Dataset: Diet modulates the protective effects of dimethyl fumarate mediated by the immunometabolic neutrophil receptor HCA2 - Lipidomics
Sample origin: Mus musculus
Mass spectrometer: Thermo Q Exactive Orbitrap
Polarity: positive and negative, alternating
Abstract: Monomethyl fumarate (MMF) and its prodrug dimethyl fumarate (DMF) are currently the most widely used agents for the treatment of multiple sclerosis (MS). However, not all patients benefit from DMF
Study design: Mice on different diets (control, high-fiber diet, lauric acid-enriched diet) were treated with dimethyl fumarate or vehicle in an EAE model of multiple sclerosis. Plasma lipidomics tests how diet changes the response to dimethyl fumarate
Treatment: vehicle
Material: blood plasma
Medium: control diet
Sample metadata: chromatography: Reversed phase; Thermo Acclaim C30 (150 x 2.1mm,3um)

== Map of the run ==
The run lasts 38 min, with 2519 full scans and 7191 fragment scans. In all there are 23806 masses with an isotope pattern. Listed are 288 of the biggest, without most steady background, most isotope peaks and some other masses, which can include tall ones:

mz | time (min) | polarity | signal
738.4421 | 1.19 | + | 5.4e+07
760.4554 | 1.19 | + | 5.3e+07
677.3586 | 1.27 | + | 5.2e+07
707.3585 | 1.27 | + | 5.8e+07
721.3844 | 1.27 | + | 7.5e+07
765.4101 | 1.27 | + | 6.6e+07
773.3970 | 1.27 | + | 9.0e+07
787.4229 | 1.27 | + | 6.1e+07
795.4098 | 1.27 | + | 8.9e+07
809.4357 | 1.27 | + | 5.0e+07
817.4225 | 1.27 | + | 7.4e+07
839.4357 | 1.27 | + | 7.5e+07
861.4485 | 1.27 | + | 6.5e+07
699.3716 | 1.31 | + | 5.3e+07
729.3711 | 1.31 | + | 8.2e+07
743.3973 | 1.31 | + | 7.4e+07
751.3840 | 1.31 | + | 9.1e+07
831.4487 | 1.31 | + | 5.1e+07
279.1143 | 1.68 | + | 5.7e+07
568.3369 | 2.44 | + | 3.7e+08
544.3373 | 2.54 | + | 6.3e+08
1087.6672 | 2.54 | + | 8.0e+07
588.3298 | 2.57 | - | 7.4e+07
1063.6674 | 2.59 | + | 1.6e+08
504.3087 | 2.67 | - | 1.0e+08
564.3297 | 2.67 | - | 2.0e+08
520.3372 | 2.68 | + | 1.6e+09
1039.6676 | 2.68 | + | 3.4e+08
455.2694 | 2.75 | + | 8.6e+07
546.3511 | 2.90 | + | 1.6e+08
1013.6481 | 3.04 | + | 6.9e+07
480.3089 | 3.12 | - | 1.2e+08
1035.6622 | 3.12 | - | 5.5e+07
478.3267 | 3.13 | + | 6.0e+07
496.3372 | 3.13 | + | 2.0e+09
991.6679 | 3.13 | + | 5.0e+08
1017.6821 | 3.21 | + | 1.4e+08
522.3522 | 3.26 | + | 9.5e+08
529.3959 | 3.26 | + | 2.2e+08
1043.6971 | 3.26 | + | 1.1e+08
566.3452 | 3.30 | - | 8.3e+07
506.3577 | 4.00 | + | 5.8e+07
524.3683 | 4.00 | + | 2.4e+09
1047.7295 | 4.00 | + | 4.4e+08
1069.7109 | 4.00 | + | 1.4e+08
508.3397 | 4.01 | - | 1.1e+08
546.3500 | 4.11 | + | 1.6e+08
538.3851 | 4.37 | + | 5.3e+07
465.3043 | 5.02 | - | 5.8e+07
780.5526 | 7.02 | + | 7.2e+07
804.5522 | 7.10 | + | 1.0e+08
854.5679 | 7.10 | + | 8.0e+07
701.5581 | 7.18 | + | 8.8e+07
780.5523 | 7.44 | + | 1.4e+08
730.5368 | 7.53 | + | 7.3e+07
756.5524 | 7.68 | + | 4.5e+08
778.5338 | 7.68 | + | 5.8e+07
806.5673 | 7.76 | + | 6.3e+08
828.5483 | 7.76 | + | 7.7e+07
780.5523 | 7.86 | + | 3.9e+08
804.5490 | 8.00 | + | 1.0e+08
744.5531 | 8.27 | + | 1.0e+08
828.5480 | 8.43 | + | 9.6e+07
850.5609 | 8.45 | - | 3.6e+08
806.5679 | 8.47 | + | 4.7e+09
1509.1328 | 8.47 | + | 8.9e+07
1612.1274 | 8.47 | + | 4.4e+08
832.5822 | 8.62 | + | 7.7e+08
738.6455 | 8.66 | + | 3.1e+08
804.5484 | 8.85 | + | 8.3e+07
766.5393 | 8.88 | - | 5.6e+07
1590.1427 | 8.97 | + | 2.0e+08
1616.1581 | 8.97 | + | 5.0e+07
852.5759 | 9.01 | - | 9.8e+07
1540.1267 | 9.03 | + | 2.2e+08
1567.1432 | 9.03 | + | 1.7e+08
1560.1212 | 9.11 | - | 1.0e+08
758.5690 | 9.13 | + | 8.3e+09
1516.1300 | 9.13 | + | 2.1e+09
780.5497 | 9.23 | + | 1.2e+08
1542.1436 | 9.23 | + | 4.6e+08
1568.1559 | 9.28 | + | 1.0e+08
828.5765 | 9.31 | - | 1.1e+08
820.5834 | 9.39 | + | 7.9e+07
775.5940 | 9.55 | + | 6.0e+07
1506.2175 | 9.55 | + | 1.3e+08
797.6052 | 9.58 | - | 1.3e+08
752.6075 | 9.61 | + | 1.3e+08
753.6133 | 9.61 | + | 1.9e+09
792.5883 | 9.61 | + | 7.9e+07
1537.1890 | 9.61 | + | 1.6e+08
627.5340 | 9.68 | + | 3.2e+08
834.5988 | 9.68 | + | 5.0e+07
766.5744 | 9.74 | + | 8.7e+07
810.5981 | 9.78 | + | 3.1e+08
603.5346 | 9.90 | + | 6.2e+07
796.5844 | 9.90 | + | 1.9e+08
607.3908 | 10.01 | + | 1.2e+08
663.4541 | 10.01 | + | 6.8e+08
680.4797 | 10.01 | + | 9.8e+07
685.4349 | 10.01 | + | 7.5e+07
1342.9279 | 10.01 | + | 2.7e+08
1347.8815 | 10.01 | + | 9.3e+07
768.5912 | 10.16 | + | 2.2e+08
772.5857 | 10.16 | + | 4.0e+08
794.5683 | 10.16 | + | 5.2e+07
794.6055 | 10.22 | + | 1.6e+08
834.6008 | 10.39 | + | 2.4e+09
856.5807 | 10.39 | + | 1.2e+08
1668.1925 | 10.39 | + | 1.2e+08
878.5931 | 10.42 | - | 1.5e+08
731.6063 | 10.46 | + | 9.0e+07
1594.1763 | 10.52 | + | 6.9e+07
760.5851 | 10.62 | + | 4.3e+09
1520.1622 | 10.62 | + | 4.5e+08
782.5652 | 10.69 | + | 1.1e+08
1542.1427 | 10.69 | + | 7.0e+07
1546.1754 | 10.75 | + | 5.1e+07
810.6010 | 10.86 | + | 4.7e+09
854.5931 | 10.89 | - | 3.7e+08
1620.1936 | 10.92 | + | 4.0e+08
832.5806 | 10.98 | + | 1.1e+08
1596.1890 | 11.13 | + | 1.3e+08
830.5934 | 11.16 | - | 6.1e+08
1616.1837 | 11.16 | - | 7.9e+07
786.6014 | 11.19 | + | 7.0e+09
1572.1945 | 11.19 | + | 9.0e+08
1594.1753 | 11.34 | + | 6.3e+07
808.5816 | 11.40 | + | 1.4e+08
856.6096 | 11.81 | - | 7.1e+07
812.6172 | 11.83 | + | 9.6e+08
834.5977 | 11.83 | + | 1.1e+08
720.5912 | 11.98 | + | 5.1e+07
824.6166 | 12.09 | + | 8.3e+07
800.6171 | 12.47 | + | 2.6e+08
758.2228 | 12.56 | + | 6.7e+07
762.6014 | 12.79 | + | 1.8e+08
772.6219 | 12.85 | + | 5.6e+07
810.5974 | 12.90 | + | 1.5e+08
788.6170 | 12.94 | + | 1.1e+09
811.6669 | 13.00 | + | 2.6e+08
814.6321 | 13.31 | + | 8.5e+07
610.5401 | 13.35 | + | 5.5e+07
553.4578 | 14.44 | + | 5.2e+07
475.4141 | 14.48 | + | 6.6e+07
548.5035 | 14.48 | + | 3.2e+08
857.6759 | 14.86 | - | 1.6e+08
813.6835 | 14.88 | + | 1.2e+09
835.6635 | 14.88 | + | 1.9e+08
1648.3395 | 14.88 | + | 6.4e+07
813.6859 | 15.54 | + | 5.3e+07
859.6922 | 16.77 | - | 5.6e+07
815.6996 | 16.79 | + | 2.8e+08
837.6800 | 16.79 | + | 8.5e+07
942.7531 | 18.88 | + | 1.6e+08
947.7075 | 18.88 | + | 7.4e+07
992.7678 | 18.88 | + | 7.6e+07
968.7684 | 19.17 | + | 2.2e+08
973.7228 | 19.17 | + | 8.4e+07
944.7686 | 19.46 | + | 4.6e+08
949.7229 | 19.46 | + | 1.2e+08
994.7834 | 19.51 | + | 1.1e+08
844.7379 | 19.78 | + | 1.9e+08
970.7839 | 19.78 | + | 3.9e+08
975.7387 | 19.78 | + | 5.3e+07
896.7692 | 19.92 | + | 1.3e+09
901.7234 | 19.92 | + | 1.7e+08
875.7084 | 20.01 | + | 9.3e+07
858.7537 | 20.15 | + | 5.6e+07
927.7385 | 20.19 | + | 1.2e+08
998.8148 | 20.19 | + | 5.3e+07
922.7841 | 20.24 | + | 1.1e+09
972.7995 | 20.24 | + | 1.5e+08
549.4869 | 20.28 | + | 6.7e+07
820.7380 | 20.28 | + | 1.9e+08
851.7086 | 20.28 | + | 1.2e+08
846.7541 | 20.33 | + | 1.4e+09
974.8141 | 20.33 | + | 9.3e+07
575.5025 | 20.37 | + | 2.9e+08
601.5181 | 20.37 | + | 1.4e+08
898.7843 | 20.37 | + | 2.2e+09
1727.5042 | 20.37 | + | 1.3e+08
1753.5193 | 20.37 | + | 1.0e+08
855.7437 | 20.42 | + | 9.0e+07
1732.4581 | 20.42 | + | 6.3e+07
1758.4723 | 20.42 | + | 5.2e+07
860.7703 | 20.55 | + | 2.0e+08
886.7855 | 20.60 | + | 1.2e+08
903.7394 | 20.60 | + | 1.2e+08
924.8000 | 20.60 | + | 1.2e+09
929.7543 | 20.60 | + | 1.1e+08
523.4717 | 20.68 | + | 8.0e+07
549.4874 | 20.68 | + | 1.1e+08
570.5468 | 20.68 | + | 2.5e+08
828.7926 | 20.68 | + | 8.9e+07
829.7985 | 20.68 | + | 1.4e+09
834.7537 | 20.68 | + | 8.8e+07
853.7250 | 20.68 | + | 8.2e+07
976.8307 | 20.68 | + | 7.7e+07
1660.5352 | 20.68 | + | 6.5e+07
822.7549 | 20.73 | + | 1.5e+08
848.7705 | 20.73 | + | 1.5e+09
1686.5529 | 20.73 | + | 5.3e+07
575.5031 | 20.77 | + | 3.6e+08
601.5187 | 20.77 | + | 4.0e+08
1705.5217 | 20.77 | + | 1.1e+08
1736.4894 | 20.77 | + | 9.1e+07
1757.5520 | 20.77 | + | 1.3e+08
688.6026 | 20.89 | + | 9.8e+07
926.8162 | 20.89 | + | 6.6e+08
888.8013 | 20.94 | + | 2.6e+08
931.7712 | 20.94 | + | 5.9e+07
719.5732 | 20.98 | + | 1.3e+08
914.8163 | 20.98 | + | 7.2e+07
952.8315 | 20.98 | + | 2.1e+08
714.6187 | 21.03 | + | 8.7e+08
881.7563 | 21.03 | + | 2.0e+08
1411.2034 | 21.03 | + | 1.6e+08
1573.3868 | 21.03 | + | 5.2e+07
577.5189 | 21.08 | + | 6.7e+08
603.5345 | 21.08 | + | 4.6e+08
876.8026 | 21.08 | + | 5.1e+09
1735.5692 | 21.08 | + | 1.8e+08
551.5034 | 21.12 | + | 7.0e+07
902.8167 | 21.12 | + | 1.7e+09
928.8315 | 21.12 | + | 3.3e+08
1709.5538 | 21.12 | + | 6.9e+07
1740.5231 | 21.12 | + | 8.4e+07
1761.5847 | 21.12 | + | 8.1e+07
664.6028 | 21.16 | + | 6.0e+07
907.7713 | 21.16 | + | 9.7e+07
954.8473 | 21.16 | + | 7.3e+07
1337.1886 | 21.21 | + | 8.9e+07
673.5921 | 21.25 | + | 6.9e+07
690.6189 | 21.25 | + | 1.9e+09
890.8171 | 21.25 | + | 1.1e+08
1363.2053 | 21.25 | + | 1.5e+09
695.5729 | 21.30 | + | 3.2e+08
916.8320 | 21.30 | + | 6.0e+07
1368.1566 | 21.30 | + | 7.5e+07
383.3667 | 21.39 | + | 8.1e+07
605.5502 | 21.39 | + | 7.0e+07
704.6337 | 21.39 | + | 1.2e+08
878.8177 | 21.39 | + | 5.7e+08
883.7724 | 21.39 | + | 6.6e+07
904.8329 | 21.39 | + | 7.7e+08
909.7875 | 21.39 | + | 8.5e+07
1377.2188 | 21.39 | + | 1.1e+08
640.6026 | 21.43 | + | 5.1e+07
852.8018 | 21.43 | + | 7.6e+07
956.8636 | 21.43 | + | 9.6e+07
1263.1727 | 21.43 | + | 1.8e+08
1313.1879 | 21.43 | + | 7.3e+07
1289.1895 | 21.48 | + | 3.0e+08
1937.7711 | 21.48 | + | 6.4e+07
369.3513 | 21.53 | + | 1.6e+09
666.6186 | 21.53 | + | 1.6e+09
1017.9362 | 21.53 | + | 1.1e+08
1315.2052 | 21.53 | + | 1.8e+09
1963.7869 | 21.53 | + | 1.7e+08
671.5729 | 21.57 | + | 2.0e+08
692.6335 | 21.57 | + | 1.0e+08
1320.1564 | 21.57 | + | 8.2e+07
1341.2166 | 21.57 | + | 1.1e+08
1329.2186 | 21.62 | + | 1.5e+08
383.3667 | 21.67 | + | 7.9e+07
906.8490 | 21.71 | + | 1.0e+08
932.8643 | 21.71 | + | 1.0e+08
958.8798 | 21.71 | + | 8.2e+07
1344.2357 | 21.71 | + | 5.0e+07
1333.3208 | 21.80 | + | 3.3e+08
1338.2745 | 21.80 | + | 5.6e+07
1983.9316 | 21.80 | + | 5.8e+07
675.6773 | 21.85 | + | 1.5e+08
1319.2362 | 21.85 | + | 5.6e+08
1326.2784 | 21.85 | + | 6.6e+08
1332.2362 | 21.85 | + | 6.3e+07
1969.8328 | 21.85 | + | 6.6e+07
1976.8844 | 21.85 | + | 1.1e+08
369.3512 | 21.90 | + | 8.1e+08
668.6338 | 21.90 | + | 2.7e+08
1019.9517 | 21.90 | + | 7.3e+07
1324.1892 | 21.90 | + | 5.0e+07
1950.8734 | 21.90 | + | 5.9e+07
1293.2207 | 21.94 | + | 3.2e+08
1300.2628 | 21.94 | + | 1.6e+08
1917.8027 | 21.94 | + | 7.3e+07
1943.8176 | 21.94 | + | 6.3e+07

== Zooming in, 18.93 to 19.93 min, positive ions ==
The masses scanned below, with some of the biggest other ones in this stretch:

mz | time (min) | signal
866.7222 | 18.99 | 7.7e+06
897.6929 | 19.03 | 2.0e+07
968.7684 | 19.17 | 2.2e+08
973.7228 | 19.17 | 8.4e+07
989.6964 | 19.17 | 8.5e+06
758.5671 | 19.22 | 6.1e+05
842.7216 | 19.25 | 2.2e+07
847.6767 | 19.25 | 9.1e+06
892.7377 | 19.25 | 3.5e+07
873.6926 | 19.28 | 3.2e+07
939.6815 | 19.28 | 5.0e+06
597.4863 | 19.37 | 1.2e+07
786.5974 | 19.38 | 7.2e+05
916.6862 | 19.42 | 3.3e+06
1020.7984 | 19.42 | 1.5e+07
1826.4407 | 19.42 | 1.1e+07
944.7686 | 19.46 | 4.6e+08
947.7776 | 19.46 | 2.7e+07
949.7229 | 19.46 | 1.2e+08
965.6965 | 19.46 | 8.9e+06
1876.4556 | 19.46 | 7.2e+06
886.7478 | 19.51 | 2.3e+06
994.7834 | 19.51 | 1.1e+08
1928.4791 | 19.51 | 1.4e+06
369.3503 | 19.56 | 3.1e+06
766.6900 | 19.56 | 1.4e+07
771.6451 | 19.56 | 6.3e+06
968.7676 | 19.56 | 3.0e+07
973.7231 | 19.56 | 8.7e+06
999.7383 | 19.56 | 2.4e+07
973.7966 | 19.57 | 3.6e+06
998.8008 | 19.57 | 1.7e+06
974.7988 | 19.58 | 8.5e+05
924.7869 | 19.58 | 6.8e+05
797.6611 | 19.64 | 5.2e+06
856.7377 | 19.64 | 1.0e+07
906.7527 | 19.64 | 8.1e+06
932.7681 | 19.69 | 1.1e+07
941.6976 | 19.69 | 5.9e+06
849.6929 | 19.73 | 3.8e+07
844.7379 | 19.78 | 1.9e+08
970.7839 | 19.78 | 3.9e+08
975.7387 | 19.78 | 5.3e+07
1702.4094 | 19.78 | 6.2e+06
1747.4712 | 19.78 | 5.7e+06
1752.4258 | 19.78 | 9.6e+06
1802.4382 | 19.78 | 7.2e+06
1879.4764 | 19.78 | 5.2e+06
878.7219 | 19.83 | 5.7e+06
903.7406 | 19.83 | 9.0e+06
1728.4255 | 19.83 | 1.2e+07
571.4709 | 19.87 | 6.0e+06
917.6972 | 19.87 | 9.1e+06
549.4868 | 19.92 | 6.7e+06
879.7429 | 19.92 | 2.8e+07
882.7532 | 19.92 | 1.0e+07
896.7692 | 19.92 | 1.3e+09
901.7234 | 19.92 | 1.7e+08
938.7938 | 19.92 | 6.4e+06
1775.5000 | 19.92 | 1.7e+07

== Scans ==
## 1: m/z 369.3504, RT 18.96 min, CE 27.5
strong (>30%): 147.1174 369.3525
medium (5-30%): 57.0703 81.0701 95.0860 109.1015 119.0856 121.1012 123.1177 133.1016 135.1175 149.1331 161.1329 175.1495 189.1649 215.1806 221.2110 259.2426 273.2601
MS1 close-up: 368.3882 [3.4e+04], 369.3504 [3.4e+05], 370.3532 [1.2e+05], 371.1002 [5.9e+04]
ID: Ion formula C27H45+; adduct and structure open. Estimated probability 1.00. Likely class: Steroids and steroid derivatives.
Peaks: 57.0703: C4H9+; 81.0701: C6H9+; 95.0860: C7H11+; 109.1015: C8H13+; 119.0856: C9H11+; 121.1012: C9H13+; 123.1177: C9H15+; 133.1016: C10H13+; 135.1175: C10H15+; 147.1174: C11H15+; 149.1331: C11H17+; 161.1329: C12H17+; 175.1495: C13H19+; 189.1649: C14H21+; 215.1806: C16H23+; 259.2426: C19H31+; 273.2601: C20H33+ (loss of C7H12); 369.3525: C27H45+ precursor

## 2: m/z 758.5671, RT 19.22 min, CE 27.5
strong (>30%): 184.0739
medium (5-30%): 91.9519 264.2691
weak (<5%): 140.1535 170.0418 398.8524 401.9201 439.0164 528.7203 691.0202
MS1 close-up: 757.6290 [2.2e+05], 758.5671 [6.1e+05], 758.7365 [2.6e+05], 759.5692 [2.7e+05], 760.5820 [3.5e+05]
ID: [M+H]+ of PC 34:2, C42H80NO8P (rule-based lipid annotation).
Peaks: 184.0739: C5H15NO4P+; 264.2691: C18H34N+

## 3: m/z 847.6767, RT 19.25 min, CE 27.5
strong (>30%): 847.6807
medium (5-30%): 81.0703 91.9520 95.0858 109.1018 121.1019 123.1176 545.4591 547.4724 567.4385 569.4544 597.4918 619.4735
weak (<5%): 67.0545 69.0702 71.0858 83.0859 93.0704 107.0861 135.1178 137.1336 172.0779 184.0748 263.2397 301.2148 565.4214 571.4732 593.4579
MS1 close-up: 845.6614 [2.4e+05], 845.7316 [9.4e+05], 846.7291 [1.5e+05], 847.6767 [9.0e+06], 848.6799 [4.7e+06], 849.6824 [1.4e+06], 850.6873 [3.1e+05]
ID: C53H92NaO6+; most likely C53H92O6 as [M+Na]+. No structure assigned. Estimated probability 0.96.
Peaks: 67.0545: C5H7+; 69.0702: C5H9+; 71.0858: C5H11+; 81.0703: C6H9+; 83.0859: C6H11+; 93.0704: C7H9+; 95.0858: C7H11+; 107.0861: C8H11+; 109.1018: C8H13+; 121.1019: C9H13+; 123.1176: C9H15+; 135.1178: C10H15+; 137.1336: C10H17+; 263.2397: C18H31O+; 301.2148: C18H30NaO2+; 565.4214: C35H58NaO4+; 619.4735: C39H64NaO4+; 847.6807: C53H92NaO6+ precursor

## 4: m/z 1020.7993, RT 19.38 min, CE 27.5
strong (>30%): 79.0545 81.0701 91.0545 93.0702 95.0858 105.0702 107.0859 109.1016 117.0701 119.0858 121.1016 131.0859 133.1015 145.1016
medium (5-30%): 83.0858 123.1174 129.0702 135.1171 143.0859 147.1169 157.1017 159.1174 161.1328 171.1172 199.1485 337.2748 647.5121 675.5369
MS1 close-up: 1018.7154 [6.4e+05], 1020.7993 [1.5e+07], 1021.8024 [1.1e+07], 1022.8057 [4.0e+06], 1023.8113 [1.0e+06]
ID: Ion formula C67H106NO6+; adduct and structure open. Estimated probability 0.93.
Peaks: 79.0545: C6H7+; 81.0701: C6H9+; 83.0858: C6H11+; 91.0545: C7H7+; 93.0702: C7H9+; 95.0858: C7H11+; 105.0702: C8H9+; 107.0859: C8H11+; 109.1016: C8H13+; 117.0701: C9H9+; 119.0858: C9H11+; 121.1016: C9H13+; 123.1174: C9H15+; 129.0702: C10H9+; 131.0859: C10H11+; 133.1015: C10H13+; 135.1171: C10H15+; 143.0859: C11H11+; 145.1016: C11H13+; 147.1169: C11H15+; 157.1017: C12H13+; 159.1174: C12H15+; 161.1328: C12H17+; 171.1172: C13H15+; 199.1485: C15H19+; 337.2748: C21H37O3+; 675.5369: C45H71O4+

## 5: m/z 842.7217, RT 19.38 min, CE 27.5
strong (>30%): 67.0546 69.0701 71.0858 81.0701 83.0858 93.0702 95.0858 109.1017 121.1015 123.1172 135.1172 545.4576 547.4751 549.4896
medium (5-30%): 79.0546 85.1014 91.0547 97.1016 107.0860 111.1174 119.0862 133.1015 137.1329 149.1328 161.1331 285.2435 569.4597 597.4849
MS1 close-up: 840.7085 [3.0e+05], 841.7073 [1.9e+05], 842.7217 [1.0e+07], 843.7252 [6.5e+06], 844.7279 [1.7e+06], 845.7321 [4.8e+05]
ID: Comes out with scan 3, and the two masses fit one molecule, C53H92O6, as [M+Na]+ there and [M+NH4]+ here. Lipid: TG 50:5 (C53H92O6, [M+NH4]+). Sum composition; the individual chains are not resolved.
Peaks: 67.0546: C5H7+; 69.0701: C5H9+; 71.0858: C5H11+; 79.0546: C6H7+; 81.0701: C6H9+; 83.0858: C6H11+; 85.1014: C6H13+; 91.0547: C7H7+; 93.0702: C7H9+; 95.0858: C7H11+; 97.1016: C7H13+; 107.0860: C8H11+; 109.1017: C8H13+; 111.1174: C8H15+; 119.0862: C9H11+; 121.1015: C9H13+; 123.1172: C9H15+; 133.1015: C10H13+; 135.1172: C10H15+; 137.1329: C10H17+; 149.1328: C11H17+; 161.1331: C12H17+; 285.2435: C17H33O3+; 545.4576: C35H61O4+; 547.4751: C35H63O4+; 549.4896: C35H65O4+; 569.4597: C37H61O4+

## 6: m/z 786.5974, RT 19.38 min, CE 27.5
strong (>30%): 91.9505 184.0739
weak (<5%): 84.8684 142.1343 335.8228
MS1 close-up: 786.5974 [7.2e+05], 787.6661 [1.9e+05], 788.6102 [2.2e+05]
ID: Level 3: PC 36:2 | C44H84NO8P | [M+H]+. Only the total of carbons and double bonds is known.
Peaks: 184.0739: C5H15NO4P+

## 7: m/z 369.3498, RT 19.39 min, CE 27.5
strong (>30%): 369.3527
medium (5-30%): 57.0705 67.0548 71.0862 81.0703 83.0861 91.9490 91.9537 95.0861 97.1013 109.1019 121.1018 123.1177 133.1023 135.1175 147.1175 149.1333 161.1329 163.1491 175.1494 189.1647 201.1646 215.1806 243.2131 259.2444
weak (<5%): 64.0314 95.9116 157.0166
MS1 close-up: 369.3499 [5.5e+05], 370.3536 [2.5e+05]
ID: Ion formula C27H45+; adduct and structure open. Estimated probability 1.00. Likely class: Steroids and steroid derivatives.
Peaks: 57.0705: C4H9+; 64.0314: C5H4+•; 67.0548: C5H7+; 71.0862: C5H11+; 81.0703: C6H9+; 83.0861: C6H11+; 95.0861: C7H11+; 97.1013: C7H13+; 109.1019: C8H13+; 121.1018: C9H13+; 123.1177: C9H15+; 133.1023: C10H13+; 135.1175: C10H15+; 147.1175: C11H15+; 149.1333: C11H17+; 161.1329: C12H17+; 163.1491: C12H19+; 175.1494: C13H19+; 189.1647: C14H21+; 201.1646: C15H21+; 215.1806: C16H23+; 243.2131: C18H27+; 259.2444: C19H31+; 369.3527: C27H45+ precursor

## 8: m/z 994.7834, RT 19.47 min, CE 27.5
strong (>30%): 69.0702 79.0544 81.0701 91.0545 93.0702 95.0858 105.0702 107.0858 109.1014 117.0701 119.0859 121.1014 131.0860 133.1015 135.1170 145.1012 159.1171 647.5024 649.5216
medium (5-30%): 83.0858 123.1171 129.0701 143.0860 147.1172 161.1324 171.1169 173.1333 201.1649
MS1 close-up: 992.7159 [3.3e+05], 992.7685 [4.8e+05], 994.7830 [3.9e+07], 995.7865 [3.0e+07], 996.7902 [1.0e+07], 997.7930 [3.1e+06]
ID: Tentative composition C65H104NO6+.
Peaks: 69.0702: C5H9+; 79.0544: C6H7+; 81.0701: C6H9+; 83.0858: C6H11+; 91.0545: C7H7+; 93.0702: C7H9+; 95.0858: C7H11+; 105.0702: C8H9+; 107.0858: C8H11+; 109.1014: C8H13+; 117.0701: C9H9+; 119.0859: C9H11+; 121.1014: C9H13+; 123.1171: C9H15+; 129.0701: C10H9+; 131.0860: C10H11+; 133.1015: C10H13+; 135.1170: C10H15+; 143.0860: C11H11+; 145.1012: C11H13+; 147.1172: C11H15+; 159.1171: C12H15+; 161.1324: C12H17+; 171.1169: C13H15+; 173.1333: C13H17+; 201.1649: C15H21+; 647.5024: C43H67O4+; 649.5216: C43H69O4+

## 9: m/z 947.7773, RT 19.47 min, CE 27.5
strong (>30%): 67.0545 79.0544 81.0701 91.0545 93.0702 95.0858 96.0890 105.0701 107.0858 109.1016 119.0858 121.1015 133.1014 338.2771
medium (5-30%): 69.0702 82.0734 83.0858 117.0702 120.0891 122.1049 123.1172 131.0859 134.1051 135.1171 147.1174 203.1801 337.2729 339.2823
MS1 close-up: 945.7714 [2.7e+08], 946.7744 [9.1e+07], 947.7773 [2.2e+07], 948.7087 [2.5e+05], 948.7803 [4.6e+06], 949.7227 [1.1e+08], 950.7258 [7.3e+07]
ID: Ion formula C60H103N2O6+; adduct and structure open. Another ion of the same compound would help confirm this. Estimated probability 0.94.
Peaks: 67.0545: C5H7+; 69.0702: C5H9+; 79.0544: C6H7+; 81.0701: C6H9+; 83.0858: C6H11+; 91.0545: C7H7+; 93.0702: C7H9+; 95.0858: C7H11+; 105.0701: C8H9+; 107.0858: C8H11+; 109.1016: C8H13+; 117.0702: C9H9+; 119.0858: C9H11+; 121.1015: C9H13+; 123.1172: C9H15+; 131.0859: C10H11+; 133.1014: C10H13+; 135.1171: C10H15+; 147.1174: C11H15+; 203.1801: C15H23+; 339.2823: C23H35N2+

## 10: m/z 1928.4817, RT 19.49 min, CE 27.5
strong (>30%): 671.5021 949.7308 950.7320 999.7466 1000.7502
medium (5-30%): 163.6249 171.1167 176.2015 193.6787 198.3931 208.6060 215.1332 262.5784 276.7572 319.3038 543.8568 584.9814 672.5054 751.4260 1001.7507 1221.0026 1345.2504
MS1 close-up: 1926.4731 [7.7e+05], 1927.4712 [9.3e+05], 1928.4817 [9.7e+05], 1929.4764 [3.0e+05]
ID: Ion formula C126H200NaO12+; adduct and structure open. Another ion of the same compound would help confirm this. Some main peaks are unassigned, so the spectrum may be mixed.

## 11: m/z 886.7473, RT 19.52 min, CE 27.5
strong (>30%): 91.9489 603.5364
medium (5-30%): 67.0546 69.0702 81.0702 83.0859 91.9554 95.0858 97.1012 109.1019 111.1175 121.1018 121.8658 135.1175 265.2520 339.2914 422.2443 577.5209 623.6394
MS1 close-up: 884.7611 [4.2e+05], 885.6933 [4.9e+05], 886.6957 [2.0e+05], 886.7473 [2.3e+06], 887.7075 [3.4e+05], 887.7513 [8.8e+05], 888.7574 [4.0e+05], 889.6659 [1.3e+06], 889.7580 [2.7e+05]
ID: Tentative composition C55H100NO7+.
Peaks: 67.0546: C5H7+; 69.0702: C5H9+; 81.0702: C6H9+; 83.0859: C6H11+; 95.0858: C7H11+; 97.1012: C7H13+; 109.1019: C8H13+; 111.1175: C8H15+; 121.1018: C9H13+; 135.1175: C10H15+; 265.2520: C18H33O+; 339.2914: C21H39O3+; 577.5209: C37H69O4+; 603.5364: C39H71O4+

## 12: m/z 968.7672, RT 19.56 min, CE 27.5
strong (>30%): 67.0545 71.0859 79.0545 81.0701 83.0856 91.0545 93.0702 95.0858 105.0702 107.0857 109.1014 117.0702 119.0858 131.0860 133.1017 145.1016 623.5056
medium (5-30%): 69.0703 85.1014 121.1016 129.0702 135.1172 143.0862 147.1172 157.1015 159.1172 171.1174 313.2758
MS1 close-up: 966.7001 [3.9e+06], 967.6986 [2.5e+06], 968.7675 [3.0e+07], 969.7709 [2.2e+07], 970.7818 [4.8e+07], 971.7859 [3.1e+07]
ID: [M+NH4]+ of TG 60:12, C63H98O6 (rule-based lipid annotation).
Peaks: 67.0545: C5H7+; 69.0703: C5H9+; 71.0859: C5H11+; 79.0545: C6H7+; 81.0701: C6H9+; 83.0856: C6H11+; 85.1014: C6H13+; 91.0545: C7H7+; 93.0702: C7H9+; 95.0858: C7H11+; 105.0702: C8H9+; 107.0857: C8H11+; 109.1014: C8H13+; 117.0702: C9H9+; 119.0858: C9H11+; 121.1016: C9H13+; 129.0702: C10H9+; 131.0860: C10H11+; 133.1017: C10H13+; 135.1172: C10H15+; 143.0862: C11H11+; 145.1016: C11H13+; 147.1172: C11H15+; 157.1015: C12H13+; 159.1172: C12H15+; 171.1174: C13H15+; 313.2758: C19H37O3+; 623.5056: C41H67O4+

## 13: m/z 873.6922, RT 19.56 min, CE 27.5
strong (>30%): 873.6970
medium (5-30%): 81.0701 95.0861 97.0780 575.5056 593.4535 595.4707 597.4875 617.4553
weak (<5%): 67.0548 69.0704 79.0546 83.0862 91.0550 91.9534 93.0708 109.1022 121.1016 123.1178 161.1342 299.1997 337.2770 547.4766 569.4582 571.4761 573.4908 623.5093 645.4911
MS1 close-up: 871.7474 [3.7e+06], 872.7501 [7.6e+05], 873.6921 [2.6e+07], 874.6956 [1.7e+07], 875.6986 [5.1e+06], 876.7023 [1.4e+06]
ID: Tentative composition C55H94NaO6+. Estimated probability 0.57.
Peaks: 67.0548: C5H7+; 69.0704: C5H9+; 79.0546: C6H7+; 81.0701: C6H9+; 83.0862: C6H11+; 91.0550: C7H7+; 93.0708: C7H9+; 95.0861: C7H11+; 109.1022: C8H13+; 121.1016: C9H13+; 123.1178: C9H15+; 161.1342: C12H17+; 337.2770: C21H37O3+; 547.4766: C35H63O4+; 571.4761: C37H63O4+; 593.4535: C37H62NaO4+; 617.4553: C39H62NaO4+; 623.5093: C41H67O4+; 645.4911: C41H66NaO4+; 873.6970: C55H94NaO6+ precursor

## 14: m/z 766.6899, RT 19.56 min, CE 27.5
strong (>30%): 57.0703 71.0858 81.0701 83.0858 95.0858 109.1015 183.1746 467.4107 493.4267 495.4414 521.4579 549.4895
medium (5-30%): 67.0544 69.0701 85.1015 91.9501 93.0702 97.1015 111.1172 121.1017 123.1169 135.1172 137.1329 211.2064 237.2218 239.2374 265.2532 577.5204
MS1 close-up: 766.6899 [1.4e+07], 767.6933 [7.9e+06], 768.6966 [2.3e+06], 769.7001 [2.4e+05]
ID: Level 3: TG 44:1 | C47H88O6 | [M+NH4]+. Sum composition; the individual chains are not resolved.
Peaks: 57.0703: C4H9+; 67.0544: C5H7+; 69.0701: C5H9+; 71.0858: C5H11+; 81.0701: C6H9+; 83.0858: C6H11+; 85.1015: C6H13+; 93.0702: C7H9+; 95.0858: C7H11+; 97.1015: C7H13+; 109.1015: C8H13+; 111.1172: C8H15+; 121.1017: C9H13+; 123.1169: C9H15+; 135.1172: C10H15+; 137.1329: C10H17+; 183.1746: C12H23O+; 211.2064: C14H27O+; 237.2218: C16H29O+; 239.2374: C16H31O+; 265.2532: C18H33O+; 467.4107: C29H55O4+; 493.4267: C31H57O4+; 495.4414: C31H59O4+; 521.4579: C33H61O4+; 549.4895: C35H65O4+; 577.5204: C37H69O4+

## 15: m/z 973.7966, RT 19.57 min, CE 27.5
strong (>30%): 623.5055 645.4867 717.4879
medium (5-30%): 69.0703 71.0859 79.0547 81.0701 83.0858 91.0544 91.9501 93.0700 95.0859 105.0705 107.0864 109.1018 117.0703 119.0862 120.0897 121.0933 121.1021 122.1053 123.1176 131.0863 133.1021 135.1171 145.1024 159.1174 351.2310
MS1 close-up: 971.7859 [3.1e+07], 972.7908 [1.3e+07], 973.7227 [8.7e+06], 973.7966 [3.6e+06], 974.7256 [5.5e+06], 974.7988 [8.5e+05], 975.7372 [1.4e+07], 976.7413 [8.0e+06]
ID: Tentative composition C62H105N2O6+. Another ion of the same compound would help confirm this. Estimated probability 0.66. The spectrum may be mixed.
Peaks: 69.0703: C5H9+; 71.0859: C5H11+; 79.0547: C6H7+; 81.0701: C6H9+; 83.0858: C6H11+; 91.0544: C7H7+; 93.0700: C7H9+; 95.0859: C7H11+; 105.0705: C8H9+; 107.0864: C8H11+; 109.1018: C8H13+; 117.0703: C9H9+; 119.0862: C9H11+; 121.1021: C9H13+; 123.1176: C9H15+; 131.0863: C10H11+; 133.1021: C10H13+; 135.1171: C10H15+; 145.1024: C11H13+; 159.1174: C12H15+

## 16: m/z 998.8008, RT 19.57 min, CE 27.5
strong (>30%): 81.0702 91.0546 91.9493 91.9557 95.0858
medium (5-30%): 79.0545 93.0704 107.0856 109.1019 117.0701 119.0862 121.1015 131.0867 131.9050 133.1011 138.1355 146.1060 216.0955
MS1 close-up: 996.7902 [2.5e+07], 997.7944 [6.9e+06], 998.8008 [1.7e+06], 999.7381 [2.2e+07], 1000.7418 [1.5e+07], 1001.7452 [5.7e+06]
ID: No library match. No formula scored well. Low-mass fragments fit 131.0867 C10H11+, 121.1015 C9H13+, 119.0862 C9H11+, 117.0701 C9H9+, 109.1019 C8H13+, 107.0856 C8H11+, 95.0858 C7H11+, 93.0704 C7H9+, 91.0546 C7H7+, 81.0702 C6H9+, 79.0545 C6H7+.

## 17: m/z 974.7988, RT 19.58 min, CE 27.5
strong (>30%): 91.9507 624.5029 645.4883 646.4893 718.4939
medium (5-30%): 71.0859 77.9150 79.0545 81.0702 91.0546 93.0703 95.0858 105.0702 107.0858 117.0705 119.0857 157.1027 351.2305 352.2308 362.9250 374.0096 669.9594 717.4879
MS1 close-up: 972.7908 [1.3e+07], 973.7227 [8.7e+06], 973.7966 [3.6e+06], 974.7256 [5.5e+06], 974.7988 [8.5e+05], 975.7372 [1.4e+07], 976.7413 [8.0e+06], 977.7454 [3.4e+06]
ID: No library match. No formula scored well. Low-mass fragments fit 157.1027 C12H13+, 119.0857 C9H11+, 117.0705 C9H9+, 107.0858 C8H11+, 105.0702 C8H9+, 95.0858 C7H11+, 93.0703 C7H9+, 91.0546 C7H7+, 81.0702 C6H9+, 79.0545 C6H7+, 71.0859 C5H11+. The spectrum may be mixed.

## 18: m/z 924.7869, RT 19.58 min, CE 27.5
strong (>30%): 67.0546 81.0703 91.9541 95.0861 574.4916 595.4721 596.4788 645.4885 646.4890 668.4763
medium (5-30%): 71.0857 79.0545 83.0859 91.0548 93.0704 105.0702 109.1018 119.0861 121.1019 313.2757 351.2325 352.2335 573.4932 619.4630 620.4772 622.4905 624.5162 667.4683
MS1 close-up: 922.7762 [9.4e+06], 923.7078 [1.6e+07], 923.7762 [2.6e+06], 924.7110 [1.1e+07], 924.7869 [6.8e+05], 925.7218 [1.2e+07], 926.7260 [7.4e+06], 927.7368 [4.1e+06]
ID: Tentative composition C59H104NO6+. What was isolated is the M+2 isotope of that ion. Estimated probability 0.67. The spectrum may be mixed.

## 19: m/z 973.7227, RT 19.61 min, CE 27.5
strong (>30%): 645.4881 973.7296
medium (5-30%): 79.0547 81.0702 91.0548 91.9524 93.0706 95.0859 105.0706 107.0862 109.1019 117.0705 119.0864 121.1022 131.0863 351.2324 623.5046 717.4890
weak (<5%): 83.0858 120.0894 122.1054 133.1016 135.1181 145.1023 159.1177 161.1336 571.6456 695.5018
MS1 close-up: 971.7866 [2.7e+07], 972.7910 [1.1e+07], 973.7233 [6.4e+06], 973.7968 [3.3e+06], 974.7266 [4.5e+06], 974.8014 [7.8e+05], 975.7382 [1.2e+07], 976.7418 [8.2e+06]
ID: Elutes with scan 12, and together they fit one molecule, C63H98O6, as [M+NH4]+ there and [M+Na]+ here. The ion is then C63H98NaO6+.
Peaks: 79.0547: C6H7+; 81.0702: C6H9+; 83.0858: C6H11+; 91.0548: C7H7+; 93.0706: C7H9+; 95.0859: C7H11+; 105.0706: C8H9+; 107.0862: C8H11+; 109.1019: C8H13+; 117.0705: C9H9+; 119.0864: C9H11+; 121.1022: C9H13+; 131.0863: C10H11+; 133.1016: C10H13+; 135.1181: C10H15+; 145.1023: C11H13+; 159.1177: C12H15+; 161.1336: C12H17+; 717.4890: C47H66NaO4+; 973.7296: C63H98NaO6+ precursor

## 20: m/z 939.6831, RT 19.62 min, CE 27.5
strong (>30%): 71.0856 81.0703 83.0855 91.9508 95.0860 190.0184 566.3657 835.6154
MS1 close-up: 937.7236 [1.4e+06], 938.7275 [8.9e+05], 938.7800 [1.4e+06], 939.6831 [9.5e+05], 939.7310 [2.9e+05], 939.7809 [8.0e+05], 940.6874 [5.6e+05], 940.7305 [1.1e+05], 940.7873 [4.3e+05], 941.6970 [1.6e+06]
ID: Tentative composition C59H96KO6+. Another ion of the same compound would help confirm this. Estimated probability 0.83. The spectrum may be mixed.
Peaks: 71.0856: C5H11+; 81.0703: C6H9+; 83.0855: C6H11+; 95.0860: C7H11+; 190.0184: C12H7K+•; 566.3657: C35H50O6+•; 835.6154: C58H84KO+

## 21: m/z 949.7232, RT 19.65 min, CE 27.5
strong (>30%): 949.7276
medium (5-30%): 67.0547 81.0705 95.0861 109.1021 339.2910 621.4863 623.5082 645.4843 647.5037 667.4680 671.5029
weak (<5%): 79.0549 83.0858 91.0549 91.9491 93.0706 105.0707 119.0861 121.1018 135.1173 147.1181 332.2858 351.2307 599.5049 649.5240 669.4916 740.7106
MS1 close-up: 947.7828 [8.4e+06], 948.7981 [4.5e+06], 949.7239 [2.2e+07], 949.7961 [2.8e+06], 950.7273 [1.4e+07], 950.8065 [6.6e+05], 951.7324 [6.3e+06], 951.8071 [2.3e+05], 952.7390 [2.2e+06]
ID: Tentative composition C61H98NaO6+.
Peaks: 67.0547: C5H7+; 79.0549: C6H7+; 81.0705: C6H9+; 83.0858: C6H11+; 91.0549: C7H7+; 93.0706: C7H9+; 95.0861: C7H11+; 105.0707: C8H9+; 109.1021: C8H13+; 119.0861: C9H11+; 121.1018: C9H13+; 135.1173: C10H15+; 147.1181: C11H15+; 339.2910: C21H39O3+; 623.5082: C41H67O4+; 645.4843: C41H66NaO4+; 649.5240: C43H69O4+; 667.4680: C43H64NaO4+; 740.7106: C50H92O3+•; 949.7276: C61H98NaO6+ precursor

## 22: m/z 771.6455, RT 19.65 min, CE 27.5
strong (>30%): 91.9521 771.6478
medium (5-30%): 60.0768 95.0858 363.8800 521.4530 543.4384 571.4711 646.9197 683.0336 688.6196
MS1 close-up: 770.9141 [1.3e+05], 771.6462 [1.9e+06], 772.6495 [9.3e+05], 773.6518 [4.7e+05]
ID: Elutes with scan 14, and together they fit one molecule, C47H88O6, as [M+NH4]+ there and [M+Na]+ here. That would make the ion C47H88NaO6+.

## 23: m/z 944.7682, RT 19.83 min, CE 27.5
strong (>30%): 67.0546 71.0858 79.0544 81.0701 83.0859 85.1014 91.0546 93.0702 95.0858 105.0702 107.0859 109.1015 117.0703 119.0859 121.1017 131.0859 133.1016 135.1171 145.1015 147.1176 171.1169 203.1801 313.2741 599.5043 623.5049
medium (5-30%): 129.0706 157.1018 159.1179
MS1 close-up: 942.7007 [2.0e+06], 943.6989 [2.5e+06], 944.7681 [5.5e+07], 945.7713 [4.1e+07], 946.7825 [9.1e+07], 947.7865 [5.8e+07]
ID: Comes out with scan 21, and the two masses fit one molecule, C61H98O6, as [M+Na]+ there and [M+NH4]+ here. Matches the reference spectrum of TG 58:10: C61H98O6, ion [M+NH4]+. Sum composition; the individual chains are not resolved. Class: triacylglycerol.
Peaks: 91.0546: C7H7+; 93.0702: C7H9+; 95.0858: C7H11+; 105.0702: C8H9+; 107.0859: C8H11+; 109.1015: C8H13+; 117.0703: C9H9+; 119.0859: C9H11+; 121.1017: C9H13+; 129.0706: C10H9+; 131.0859: C10H11+; 133.1016: C10H13+; 135.1171: C10H15+; 145.1015: C11H13+; 147.1176: C11H15+; 157.1018: C12H13+; 159.1179: C12H15+; 171.1169: C13H15+; 203.1801: C15H23+; 313.2741: C19H37O3+; 599.5043: C39H67O4+; 623.5049: C41H67O4+

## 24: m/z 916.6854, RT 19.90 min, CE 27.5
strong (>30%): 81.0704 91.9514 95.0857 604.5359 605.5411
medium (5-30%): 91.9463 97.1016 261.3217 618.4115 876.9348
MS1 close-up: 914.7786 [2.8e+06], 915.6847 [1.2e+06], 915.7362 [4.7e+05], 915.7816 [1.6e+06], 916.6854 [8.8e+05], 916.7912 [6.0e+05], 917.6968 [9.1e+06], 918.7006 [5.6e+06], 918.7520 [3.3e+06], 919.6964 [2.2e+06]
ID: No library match. No formula scored well. Low-mass fragments fit 97.1016 C7H13+, 95.0857 C7H11+, 81.0704 C6H9+.

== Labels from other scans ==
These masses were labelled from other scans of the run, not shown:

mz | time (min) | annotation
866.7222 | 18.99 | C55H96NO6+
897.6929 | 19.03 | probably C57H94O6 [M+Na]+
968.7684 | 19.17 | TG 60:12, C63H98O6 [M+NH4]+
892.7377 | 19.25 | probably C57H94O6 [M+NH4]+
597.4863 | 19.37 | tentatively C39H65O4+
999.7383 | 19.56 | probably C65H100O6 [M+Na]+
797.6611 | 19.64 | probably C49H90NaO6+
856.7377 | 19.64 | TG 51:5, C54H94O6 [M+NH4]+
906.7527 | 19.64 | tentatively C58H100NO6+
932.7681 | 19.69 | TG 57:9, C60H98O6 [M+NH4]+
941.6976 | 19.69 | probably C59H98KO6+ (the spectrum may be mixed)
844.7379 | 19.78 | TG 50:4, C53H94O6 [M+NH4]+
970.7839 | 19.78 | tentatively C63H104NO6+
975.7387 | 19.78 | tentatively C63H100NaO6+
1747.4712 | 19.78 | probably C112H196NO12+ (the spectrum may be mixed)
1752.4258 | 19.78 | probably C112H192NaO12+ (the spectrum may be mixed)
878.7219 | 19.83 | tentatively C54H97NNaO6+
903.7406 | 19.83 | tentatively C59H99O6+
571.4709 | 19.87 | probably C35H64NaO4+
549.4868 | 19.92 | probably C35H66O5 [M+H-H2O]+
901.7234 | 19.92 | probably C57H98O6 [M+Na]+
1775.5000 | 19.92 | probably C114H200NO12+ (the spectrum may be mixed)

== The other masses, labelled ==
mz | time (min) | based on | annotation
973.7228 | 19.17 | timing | probably [M+Na]+ of the molecule that gives 968.7684 (TG 60:12)
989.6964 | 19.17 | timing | probably [M+K]+ of the molecule that gives 968.7684 (TG 60:12)
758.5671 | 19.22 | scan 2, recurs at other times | PC 34:2, C42H80NO8P [M+H]+ (perhaps background, or a peak's tail)
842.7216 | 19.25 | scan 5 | TG 50:5, C53H92O6 [M+NH4]+
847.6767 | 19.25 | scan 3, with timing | probably [M+Na]+ of the molecule that gives 842.7216 (TG 50:5)
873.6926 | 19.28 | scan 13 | tentatively C55H94NaO6+
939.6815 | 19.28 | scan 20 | tentatively C59H96KO6+ (the spectrum may be mixed)
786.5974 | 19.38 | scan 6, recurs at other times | PC 36:2, C44H84NO8P [M+H]+ (perhaps background, or a peak's tail)
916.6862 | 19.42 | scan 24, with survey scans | probably an isotope peak of 915.6821
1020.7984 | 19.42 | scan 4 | C67H106NO6+
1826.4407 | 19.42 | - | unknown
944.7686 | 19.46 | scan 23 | putatively TG 58:10, C61H98O6 [M+NH4]+
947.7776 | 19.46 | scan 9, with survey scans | probably an isotope peak of 944.7686, and not the ion that its scan alone suggests
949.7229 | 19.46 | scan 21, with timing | probably [M+Na]+ of the molecule that gives 944.7686 (putatively TG 58:10)
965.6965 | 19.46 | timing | probably [M+K]+ of the molecule that gives 944.7686 (putatively TG 58:10)
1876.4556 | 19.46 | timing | probably [2M+Na]+ of the molecule that gives 944.7686 (putatively TG 58:10)
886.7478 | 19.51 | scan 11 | tentatively C55H100NO7+
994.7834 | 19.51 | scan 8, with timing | probably [M+NH4]+ of the molecule that gives 999.7383 (C65H100O6)
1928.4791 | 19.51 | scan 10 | probably C126H200NaO12+ (the spectrum may be mixed)
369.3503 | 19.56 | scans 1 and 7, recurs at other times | C27H45+ (perhaps background, or a peak's tail)
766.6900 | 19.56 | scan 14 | TG 44:1, C47H88O6 [M+NH4]+
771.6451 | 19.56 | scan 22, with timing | probably [M+Na]+ of the molecule that gives 766.6900 (TG 44:1)
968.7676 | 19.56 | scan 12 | TG 60:12, C63H98O6 [M+NH4]+
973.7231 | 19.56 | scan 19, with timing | probably [M+Na]+ of the molecule that gives 968.7676 (TG 60:12)
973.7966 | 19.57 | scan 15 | tentatively C62H105N2O6+ (the spectrum may be mixed)
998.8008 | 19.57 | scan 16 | unknown
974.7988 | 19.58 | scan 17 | unknown
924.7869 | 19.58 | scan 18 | perhaps an isotope peak of C59H104NO6+
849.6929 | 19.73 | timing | probably [M+Na]+ of the molecule that gives 844.7379 (TG 50:4)
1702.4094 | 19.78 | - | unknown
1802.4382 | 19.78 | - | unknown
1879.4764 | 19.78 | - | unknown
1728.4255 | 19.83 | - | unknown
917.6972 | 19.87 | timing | probably [M+K]+ of the molecule that gives 901.7234 (C57H98O6)
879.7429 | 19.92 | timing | probably [M+H]+ of the molecule that gives 901.7234 (C57H98O6)
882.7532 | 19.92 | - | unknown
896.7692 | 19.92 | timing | probably [M+NH4]+ of the molecule that gives 901.7234 (C57H98O6)
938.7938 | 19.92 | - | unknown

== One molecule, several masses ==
- At 19.17 min, 3 masses probably come from one molecule, TG 60:12 (C63H98O6): 968.7684 [M+NH4]+, 973.7228 [M+Na]+ and 989.6964 [M+K]+.
- At 19.25 min, 2 masses probably come from one molecule, TG 50:5 (C53H92O6): 842.7216 [M+NH4]+ and 847.6767 [M+Na]+.
- At 19.46 min, 4 masses probably come from one molecule, putatively TG 58:10 (C61H98O6): 944.7686 [M+NH4]+, 949.7229 [M+Na]+, 965.6965 [M+K]+ and 1876.4556 [2M+Na]+.
- At 19.56 min, 2 masses probably come from one molecule, TG 60:12 (C63H98O6): 968.7676 [M+NH4]+ and 973.7231 [M+Na]+.
- At 19.56 min, 2 masses probably come from one molecule, TG 44:1 (C47H88O6): 766.6900 [M+NH4]+ and 771.6451 [M+Na]+.
- At 19.56 min, 2 masses probably come from one molecule, C65H100O6: 999.7383 [M+Na]+ and 994.7834 [M+NH4]+.
- At 19.78 min, 2 masses probably come from one molecule, TG 50:4 (C53H94O6): 844.7379 [M+NH4]+ and 849.6929 [M+Na]+.
- At 19.92 min, 4 masses probably come from one molecule, C57H98O6: 901.7234 [M+Na]+, 879.7429 [M+H]+, 896.7692 [M+NH4]+ and 917.6972 [M+K]+.